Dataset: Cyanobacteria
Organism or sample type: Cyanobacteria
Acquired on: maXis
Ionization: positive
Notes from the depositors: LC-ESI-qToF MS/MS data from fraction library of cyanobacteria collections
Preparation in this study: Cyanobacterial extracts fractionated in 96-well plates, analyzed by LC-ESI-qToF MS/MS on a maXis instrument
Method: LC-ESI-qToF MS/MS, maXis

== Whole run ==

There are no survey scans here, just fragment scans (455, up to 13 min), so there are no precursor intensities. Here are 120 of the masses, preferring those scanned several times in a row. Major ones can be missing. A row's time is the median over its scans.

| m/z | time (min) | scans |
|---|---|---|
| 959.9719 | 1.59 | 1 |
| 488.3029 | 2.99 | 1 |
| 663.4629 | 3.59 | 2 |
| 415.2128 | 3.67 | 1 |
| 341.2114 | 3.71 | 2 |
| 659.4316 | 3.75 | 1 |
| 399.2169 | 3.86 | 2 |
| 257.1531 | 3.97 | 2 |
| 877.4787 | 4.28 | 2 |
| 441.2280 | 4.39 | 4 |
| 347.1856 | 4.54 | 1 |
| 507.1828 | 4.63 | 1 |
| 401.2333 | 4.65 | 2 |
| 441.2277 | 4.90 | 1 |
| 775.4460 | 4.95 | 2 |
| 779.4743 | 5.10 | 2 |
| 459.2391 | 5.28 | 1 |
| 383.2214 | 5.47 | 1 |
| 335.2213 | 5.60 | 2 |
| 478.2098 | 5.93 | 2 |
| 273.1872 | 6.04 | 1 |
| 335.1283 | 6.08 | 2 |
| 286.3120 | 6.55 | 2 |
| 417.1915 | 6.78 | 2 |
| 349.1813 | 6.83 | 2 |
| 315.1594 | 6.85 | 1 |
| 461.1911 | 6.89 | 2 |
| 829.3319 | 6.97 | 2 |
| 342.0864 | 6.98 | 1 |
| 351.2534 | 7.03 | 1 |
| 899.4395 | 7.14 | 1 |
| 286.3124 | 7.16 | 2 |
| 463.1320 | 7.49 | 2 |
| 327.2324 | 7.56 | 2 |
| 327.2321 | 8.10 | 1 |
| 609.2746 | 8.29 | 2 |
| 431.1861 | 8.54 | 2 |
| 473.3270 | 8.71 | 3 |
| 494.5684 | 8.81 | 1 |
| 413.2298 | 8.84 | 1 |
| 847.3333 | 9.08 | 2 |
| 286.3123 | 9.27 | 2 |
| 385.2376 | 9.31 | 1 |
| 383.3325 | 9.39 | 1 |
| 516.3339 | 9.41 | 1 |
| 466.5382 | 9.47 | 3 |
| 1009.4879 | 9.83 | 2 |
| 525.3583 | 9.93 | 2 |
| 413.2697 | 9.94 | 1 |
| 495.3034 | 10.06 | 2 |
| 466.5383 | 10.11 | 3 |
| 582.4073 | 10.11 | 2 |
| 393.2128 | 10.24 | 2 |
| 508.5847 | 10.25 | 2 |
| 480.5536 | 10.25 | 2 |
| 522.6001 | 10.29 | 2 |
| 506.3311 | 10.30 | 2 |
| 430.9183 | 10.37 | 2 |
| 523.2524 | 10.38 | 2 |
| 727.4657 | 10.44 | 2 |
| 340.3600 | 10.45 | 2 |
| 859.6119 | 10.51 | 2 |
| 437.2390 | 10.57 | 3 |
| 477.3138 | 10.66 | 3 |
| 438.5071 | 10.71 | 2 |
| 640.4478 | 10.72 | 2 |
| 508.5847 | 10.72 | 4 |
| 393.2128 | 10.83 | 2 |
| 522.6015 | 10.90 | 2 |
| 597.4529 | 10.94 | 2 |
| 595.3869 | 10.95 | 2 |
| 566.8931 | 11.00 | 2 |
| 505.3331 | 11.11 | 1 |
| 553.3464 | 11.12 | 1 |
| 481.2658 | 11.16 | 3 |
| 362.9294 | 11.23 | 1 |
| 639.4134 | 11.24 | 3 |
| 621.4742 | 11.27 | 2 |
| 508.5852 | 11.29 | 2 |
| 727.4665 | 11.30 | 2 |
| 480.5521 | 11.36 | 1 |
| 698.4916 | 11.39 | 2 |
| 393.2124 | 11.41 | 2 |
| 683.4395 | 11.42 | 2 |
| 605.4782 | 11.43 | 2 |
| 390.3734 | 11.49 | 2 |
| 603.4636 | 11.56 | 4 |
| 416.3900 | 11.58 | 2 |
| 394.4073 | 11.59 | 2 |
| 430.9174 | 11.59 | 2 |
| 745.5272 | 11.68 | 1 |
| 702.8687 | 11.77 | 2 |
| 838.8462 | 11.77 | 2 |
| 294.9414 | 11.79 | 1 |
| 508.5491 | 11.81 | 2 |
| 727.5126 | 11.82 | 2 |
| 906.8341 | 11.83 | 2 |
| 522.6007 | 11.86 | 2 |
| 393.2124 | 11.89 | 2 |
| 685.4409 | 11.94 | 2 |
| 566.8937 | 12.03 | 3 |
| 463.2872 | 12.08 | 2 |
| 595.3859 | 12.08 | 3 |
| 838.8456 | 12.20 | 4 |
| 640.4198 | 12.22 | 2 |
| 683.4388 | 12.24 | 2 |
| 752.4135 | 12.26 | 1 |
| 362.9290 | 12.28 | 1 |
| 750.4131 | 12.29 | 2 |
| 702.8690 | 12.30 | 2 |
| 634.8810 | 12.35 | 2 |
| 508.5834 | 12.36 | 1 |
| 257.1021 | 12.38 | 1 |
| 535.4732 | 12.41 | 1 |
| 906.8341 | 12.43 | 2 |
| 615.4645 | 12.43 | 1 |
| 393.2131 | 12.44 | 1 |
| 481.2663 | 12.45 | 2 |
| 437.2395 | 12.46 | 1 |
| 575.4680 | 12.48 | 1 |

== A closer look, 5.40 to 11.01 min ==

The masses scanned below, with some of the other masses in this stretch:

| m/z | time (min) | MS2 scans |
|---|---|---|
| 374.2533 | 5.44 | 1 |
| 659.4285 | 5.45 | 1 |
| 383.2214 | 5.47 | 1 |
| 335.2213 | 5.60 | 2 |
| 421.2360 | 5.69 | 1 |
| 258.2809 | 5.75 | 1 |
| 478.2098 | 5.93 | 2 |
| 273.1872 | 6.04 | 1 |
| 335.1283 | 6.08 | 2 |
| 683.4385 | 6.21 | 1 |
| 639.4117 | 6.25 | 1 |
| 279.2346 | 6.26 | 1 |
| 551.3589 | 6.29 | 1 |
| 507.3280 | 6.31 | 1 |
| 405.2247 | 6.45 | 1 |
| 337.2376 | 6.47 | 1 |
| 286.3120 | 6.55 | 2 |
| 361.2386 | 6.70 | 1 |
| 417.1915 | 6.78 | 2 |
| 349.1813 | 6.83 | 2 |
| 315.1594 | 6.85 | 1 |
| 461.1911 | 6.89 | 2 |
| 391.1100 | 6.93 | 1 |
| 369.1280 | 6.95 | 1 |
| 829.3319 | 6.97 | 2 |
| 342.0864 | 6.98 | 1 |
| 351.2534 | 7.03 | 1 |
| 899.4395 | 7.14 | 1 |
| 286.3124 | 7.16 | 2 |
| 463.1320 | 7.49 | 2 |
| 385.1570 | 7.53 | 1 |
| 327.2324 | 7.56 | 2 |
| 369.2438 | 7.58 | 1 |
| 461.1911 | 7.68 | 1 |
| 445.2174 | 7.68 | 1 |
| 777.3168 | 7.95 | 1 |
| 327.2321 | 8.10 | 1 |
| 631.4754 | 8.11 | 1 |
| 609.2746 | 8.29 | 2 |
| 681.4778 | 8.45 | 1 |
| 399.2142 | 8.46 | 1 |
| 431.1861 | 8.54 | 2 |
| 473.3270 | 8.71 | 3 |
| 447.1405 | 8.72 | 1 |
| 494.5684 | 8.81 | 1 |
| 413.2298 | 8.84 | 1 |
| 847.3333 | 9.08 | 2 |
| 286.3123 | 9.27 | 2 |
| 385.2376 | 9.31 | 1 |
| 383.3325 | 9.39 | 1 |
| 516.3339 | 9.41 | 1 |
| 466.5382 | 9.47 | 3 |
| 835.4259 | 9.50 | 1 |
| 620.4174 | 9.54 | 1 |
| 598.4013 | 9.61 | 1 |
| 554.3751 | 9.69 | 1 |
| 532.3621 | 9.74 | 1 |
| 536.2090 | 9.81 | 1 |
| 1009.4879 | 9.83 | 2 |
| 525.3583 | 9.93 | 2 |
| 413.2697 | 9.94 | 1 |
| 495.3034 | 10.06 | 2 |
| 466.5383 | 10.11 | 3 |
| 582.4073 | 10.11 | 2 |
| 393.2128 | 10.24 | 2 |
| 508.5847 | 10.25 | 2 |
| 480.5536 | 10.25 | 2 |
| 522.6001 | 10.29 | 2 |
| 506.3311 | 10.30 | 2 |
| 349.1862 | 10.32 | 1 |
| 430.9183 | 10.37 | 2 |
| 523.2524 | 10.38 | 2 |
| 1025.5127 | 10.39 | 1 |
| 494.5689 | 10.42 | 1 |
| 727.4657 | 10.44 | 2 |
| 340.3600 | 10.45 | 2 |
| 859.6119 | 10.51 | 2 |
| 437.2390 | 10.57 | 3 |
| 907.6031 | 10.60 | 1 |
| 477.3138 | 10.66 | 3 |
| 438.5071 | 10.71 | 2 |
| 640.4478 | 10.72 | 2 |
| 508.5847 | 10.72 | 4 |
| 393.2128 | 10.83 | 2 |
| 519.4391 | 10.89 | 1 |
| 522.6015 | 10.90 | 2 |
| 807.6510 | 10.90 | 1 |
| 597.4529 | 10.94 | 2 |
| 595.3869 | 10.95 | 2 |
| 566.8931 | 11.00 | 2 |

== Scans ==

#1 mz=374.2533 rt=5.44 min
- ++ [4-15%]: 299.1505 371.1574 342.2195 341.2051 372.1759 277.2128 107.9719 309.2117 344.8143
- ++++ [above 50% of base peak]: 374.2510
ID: Best ion formula, uncertain: C23H36NOS+. This scan alone may not settle the call.

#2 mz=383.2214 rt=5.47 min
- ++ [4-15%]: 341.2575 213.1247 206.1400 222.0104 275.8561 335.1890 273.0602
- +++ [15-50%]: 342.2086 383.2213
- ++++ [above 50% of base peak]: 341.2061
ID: Best ion formula, uncertain: C22H32NaO4+. Another ion of the same compound would help confirm this.

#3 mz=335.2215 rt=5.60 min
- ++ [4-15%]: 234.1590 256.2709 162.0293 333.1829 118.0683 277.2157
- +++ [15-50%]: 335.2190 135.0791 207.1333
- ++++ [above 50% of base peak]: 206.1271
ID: C18H32NaO4+; most likely C18H32O4 as [M+Na]+. No structure assigned. This scan alone may not settle the call.

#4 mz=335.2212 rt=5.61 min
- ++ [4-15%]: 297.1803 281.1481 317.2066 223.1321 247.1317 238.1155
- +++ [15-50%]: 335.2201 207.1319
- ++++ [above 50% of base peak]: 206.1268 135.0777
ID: C18H32NaO4+; most likely C18H32O4 as [M+Na]+. No structure assigned.

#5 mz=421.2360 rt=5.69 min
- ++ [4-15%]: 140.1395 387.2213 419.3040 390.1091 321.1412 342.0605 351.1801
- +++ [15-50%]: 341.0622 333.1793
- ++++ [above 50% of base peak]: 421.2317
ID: Best ion formula, uncertain: C18H39NaO7P+. This scan alone may not settle the call.

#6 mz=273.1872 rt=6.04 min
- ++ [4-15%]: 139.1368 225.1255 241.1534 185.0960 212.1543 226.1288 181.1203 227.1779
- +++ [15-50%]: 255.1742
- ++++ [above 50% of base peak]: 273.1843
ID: [M+H]+ of C18H24O2; best candidate, uncertain: Galaxolidone, CC1COC(=O)c2cc3c(cc21)C(C)(C)C(C)C3(C)C.

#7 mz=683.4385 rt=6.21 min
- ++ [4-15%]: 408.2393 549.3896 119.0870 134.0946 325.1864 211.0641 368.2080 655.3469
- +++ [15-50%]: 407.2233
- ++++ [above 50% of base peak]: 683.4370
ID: Best ion formula, uncertain: C35H64NaO11+. Another ion of the same compound would help confirm this.

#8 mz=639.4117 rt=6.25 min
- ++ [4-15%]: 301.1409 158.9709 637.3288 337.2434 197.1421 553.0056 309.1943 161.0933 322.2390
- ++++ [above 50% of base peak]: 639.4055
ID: Best ion formula, uncertain: C33H60NaO10+. Another ion of the same compound would help confirm this.

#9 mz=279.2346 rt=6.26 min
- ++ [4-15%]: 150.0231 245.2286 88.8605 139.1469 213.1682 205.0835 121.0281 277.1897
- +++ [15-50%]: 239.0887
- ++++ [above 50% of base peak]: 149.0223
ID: Best ion formula, uncertain: C18H31O2+. This scan alone may not settle the call. Much of the strong signal is not assigned to this ion.

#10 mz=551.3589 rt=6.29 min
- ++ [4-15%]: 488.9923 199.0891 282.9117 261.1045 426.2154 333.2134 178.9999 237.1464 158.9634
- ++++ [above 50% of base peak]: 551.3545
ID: Best ion formula, uncertain: C29H52NaO8+. Another ion of the same compound would help confirm this.

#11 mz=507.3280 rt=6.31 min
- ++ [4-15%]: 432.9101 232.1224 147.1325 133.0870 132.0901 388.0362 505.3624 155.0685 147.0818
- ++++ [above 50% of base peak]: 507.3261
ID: Best ion formula, uncertain: C29H47O7+. This scan alone may not settle the call.

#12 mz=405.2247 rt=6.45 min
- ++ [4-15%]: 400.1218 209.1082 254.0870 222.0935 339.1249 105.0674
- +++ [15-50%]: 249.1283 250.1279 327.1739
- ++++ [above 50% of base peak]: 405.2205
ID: Best ion formula, uncertain: C21H34NaO6+. Another ion of the same compound would help confirm this.

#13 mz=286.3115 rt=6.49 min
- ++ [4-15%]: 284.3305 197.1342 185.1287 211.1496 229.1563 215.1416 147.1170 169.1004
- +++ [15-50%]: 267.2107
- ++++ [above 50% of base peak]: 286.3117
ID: Best ion formula, uncertain: C18H40NO+. This scan alone may not settle the call.

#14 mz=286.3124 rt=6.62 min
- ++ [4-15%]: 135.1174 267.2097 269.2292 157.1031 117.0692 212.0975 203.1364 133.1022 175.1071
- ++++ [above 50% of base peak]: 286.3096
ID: Best ion formula, uncertain: C18H40NO+. This scan alone may not settle the call.

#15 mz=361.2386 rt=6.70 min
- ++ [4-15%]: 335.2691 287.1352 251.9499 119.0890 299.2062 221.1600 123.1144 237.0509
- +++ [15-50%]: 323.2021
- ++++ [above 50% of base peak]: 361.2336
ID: Best ion formula, uncertain: C22H33O4+. Another ion of the same compound would help confirm this.

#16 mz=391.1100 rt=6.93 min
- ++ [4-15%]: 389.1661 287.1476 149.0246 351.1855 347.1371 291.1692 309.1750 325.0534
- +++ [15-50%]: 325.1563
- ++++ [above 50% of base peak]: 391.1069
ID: Best ion formula, uncertain: C21H21NaO4P+. Another ion of the same compound would help confirm this.

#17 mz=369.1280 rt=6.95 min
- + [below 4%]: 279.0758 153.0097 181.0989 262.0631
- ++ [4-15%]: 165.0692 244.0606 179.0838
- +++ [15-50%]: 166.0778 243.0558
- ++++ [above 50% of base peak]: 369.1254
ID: C21H22O4P+; most likely C21H21O4P as [M+H]+. No structure assigned.
Possible structures for C21H21O4P [M+H]+ (probability):
Tri-m-Tolyl Phosphate, Cc1cccc(OP(=O)(Oc2cccc(C)c2)Oc2cccc(C)c2)c1 (21%)
Cc1ccc(OP(=O)(Oc2cccc(C)c2)Oc2cccc(C)c2)cc1 (16%)
Tri-o-tolyl phosphate, Cc1ccccc1OP(=O)(Oc1ccccc1C)Oc1ccccc1C (8%)
Tris(4-methylphenyl) phosphate, Cc1ccc(OP(=O)(Oc2ccc(C)cc2)Oc2ccc(C)cc2)cc1 (5%)
(3-methylphenyl) bis(4-methylphenyl) phosphate, Cc1ccc(OP(=O)(Oc2ccc(C)cc2)Oc2cccc(C)c2)cc1 (4%)
something else (46%)

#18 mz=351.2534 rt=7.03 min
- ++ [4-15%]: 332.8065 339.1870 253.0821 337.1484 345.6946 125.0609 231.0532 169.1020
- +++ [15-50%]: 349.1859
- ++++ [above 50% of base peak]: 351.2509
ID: Best ion formula, uncertain: C19H36NaO4+. Another ion of the same compound would help confirm this.

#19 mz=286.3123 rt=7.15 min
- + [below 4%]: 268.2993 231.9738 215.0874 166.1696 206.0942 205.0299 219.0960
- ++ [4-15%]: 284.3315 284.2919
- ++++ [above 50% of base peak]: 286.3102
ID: Best ion formula, uncertain: C18H40NO+. This scan alone may not settle the call.

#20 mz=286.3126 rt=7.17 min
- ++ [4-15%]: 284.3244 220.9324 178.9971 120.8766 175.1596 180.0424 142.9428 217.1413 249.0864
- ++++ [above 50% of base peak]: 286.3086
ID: Best ion formula, uncertain: C18H40NO+. This scan alone may not settle the call.

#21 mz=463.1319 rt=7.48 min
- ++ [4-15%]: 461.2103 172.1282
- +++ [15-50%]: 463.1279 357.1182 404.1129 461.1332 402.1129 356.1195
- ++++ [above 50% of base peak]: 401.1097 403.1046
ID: Best ion formula, uncertain: C23H22F3N2O3S+. This scan alone may not settle the call.

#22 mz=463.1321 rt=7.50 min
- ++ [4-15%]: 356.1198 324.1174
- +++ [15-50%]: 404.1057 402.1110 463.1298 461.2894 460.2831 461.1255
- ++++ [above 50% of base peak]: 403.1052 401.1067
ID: Best ion formula, uncertain: C23H22F3N2O3S+. This scan alone may not settle the call.

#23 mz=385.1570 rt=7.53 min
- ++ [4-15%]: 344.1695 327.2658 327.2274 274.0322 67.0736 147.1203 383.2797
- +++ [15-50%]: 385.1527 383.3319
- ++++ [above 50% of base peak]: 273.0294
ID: [M+Na]+ of C20H27O4P; best candidate, uncertain: 2-Ethylhexyl diphenyl phosphate, CCCCC(CC)COP(=O)(Oc1ccccc1)Oc1ccccc1.
Possible structures for C20H27O4P [M+Na]+ (probability):
2-Ethylhexyl diphenyl phosphate, CCCCC(CC)COP(=O)(Oc1ccccc1)Oc1ccccc1 (61%)
something else (39%)

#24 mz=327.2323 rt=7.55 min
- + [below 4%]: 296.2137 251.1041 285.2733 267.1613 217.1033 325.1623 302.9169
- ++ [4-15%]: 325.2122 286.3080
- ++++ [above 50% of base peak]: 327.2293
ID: Best ion formula, uncertain: C22H31O2+. This scan alone may not settle the call.

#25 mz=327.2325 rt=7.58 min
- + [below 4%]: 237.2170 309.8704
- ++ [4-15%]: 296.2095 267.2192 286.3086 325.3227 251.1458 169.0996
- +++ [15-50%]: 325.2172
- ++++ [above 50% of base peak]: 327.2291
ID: Best ion formula, uncertain: C22H31O2+. This scan alone may not settle the call.

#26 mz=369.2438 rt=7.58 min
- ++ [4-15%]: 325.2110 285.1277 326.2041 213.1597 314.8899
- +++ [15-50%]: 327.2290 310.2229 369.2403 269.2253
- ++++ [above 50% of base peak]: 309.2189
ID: C22H34NaO3+; most likely C22H34O3 as [M+Na]+. No structure assigned. This scan alone may not settle the call.

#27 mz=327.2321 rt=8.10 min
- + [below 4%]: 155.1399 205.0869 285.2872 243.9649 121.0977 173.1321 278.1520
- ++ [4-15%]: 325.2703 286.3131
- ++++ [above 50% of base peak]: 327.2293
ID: Best ion formula, uncertain: C20H32NaO2+. Another ion of the same compound would help confirm this.

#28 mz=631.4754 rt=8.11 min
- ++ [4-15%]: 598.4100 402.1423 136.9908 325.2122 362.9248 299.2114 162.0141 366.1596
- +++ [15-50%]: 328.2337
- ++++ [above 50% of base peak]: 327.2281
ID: Best ion formula, uncertain: C40H64NaO4+. This scan alone may not settle the call.

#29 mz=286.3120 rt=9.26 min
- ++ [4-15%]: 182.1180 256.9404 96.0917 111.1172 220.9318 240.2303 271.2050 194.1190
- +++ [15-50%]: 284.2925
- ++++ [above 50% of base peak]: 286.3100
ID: The ion is C18H40NO+. This scan alone may not settle the call.

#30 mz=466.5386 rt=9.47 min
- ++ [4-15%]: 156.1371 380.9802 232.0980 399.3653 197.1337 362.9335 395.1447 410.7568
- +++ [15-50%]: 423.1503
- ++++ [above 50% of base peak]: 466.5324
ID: Best ion formula, uncertain: C32H68N+. This scan alone may not settle the call.

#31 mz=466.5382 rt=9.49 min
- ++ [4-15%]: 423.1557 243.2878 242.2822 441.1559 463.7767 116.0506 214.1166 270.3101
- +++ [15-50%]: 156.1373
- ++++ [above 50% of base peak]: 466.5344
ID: Best ion formula, uncertain: C32H68N+. This scan alone may not settle the call.

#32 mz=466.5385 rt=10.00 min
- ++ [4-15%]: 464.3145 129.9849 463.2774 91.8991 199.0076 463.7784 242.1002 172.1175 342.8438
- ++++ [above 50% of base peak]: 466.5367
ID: Best ion formula, uncertain: C32H68N+. This scan alone may not settle the call.

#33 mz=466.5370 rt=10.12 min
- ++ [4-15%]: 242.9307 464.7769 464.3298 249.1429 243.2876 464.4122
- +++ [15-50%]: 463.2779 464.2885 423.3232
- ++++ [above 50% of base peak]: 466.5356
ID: Best ion formula, uncertain: C32H68N+. This scan alone may not settle the call. Much of the strong signal is not assigned to this ion.

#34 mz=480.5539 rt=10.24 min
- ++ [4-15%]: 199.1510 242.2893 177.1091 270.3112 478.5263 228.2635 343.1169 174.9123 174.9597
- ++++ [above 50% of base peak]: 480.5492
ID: Best ion formula, uncertain: C33H70N+. This scan alone may not settle the call.

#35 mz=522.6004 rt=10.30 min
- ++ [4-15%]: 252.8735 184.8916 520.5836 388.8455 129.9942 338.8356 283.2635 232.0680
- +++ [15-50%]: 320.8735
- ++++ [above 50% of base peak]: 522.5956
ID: Best ion formula, uncertain: C36H76N+. This scan alone may not settle the call.

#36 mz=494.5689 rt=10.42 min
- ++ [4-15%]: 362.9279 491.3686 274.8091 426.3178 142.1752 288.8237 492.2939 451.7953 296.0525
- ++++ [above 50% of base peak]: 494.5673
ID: Best ion formula, uncertain: C34H72N+. This scan alone may not settle the call.

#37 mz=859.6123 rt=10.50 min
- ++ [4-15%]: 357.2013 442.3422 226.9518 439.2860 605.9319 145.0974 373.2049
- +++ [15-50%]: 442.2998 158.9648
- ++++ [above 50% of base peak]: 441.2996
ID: The ion is C52H84NaO8+. This scan alone may not settle the call.

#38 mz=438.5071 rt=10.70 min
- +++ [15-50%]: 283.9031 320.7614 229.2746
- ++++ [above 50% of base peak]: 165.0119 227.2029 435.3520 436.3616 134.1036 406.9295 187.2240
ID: Best ion formula, uncertain: C30H64N+. This scan alone may not settle the call.

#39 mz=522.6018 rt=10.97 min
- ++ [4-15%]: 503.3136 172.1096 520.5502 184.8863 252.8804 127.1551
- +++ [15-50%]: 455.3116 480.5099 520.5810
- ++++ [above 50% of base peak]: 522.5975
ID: Best ion formula, uncertain: C36H76N+. This scan alone may not settle the call.

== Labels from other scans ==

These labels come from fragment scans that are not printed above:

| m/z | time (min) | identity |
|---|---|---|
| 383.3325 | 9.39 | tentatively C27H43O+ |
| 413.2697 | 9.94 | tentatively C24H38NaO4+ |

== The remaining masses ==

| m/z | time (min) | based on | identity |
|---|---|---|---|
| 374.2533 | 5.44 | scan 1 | tentatively C23H36NOS+ |
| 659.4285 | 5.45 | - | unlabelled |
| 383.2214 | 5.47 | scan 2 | tentatively C22H32NaO4+ |
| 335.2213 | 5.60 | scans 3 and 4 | probably C18H32O4 [M+Na]+ |
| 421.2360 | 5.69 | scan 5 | tentatively C18H39NaO7P+ |
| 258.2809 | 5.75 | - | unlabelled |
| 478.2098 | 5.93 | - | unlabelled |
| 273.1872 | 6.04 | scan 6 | tentatively Galaxolidone, C18H24O2 [M+H]+, usually a lab contaminant |
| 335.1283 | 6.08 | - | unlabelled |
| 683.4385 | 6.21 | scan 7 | tentatively C35H64NaO11+ |
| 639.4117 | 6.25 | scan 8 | tentatively C33H60NaO10+ |
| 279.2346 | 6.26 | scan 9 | tentatively C18H31O2+ (the spectrum may be mixed) |
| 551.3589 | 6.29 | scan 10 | tentatively C29H52NaO8+ |
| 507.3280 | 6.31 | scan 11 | tentatively C29H47O7+ |
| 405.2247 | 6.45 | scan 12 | tentatively C21H34NaO6+ |
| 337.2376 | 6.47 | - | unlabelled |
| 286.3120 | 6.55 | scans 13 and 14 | tentatively C18H40NO+ |
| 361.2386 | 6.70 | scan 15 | tentatively C22H33O4+ |
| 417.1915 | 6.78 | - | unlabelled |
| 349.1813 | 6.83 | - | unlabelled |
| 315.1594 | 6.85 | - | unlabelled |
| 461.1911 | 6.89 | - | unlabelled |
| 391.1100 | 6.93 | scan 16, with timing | probably [M+Na]+ of the molecule that gives 369.1280 (C21H21O4P) |
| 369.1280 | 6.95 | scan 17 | probably C21H21O4P [M+H]+ |
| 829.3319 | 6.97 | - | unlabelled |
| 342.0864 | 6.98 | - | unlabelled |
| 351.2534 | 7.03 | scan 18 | tentatively C19H36NaO4+ |
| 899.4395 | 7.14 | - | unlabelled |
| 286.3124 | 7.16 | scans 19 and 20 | tentatively C18H40NO+ |
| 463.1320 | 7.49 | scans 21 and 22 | tentatively C23H22F3N2O3S+ |
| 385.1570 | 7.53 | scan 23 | tentatively 2-Ethylhexyl diphenyl phosphate, C20H27O4P [M+Na]+, usually a lab contaminant |
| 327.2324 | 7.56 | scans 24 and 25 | tentatively C22H31O2+ |
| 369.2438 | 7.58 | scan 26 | probably C22H34O3 [M+Na]+ |
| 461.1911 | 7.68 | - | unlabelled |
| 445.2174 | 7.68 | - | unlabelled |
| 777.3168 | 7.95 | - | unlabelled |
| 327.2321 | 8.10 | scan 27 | tentatively C20H32NaO2+ |
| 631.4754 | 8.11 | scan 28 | tentatively C40H64NaO4+ |
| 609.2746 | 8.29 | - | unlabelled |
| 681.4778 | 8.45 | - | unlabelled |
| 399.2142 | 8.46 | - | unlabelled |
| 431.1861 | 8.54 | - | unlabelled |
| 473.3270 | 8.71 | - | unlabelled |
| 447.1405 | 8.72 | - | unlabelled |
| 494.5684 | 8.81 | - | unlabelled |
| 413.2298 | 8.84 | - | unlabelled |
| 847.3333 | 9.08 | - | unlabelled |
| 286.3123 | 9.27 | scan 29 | probably C18H40NO+ |
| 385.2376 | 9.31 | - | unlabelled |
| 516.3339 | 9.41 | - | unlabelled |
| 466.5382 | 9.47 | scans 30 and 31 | tentatively C32H68N+ |
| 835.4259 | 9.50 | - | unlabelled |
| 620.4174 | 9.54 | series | likely an ethoxylated polymer, one of a series with steps of C2H4O |
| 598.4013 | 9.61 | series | likely an ethoxylated polymer, one of a series with steps of C2H4O |
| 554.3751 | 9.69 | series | likely an ethoxylated polymer, one of a series with steps of C2H4O |
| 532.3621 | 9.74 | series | likely an ethoxylated polymer, one of a series with steps of C2H4O |
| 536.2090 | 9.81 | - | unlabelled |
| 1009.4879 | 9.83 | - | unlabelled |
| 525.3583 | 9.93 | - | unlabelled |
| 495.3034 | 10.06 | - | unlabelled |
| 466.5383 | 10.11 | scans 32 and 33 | tentatively C32H68N+ |
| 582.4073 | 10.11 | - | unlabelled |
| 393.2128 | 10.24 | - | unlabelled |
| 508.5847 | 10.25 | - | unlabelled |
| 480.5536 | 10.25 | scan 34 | tentatively C33H70N+ |
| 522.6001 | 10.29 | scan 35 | tentatively C36H76N+ |
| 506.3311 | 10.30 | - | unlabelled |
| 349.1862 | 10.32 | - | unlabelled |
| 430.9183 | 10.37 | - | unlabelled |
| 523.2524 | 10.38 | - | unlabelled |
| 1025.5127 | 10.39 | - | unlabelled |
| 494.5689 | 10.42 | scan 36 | tentatively C34H72N+ |
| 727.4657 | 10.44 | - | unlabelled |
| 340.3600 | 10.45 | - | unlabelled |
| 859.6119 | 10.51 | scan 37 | probably C52H84NaO8+ |
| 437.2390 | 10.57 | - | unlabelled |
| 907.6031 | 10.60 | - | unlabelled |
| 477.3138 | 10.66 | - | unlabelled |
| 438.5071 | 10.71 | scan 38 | tentatively C30H64N+ |
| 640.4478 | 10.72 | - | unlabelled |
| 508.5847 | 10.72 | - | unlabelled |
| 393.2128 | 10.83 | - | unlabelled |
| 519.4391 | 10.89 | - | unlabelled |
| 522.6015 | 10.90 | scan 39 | tentatively C36H76N+ |
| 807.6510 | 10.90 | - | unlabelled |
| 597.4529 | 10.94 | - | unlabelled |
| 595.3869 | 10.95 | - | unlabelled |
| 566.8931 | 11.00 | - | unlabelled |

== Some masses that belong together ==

- At 6.95 min, 2 masses probably come from one molecule, C21H21O4P: 369.1280 [M+H]+ and 391.1100 [M+Na]+.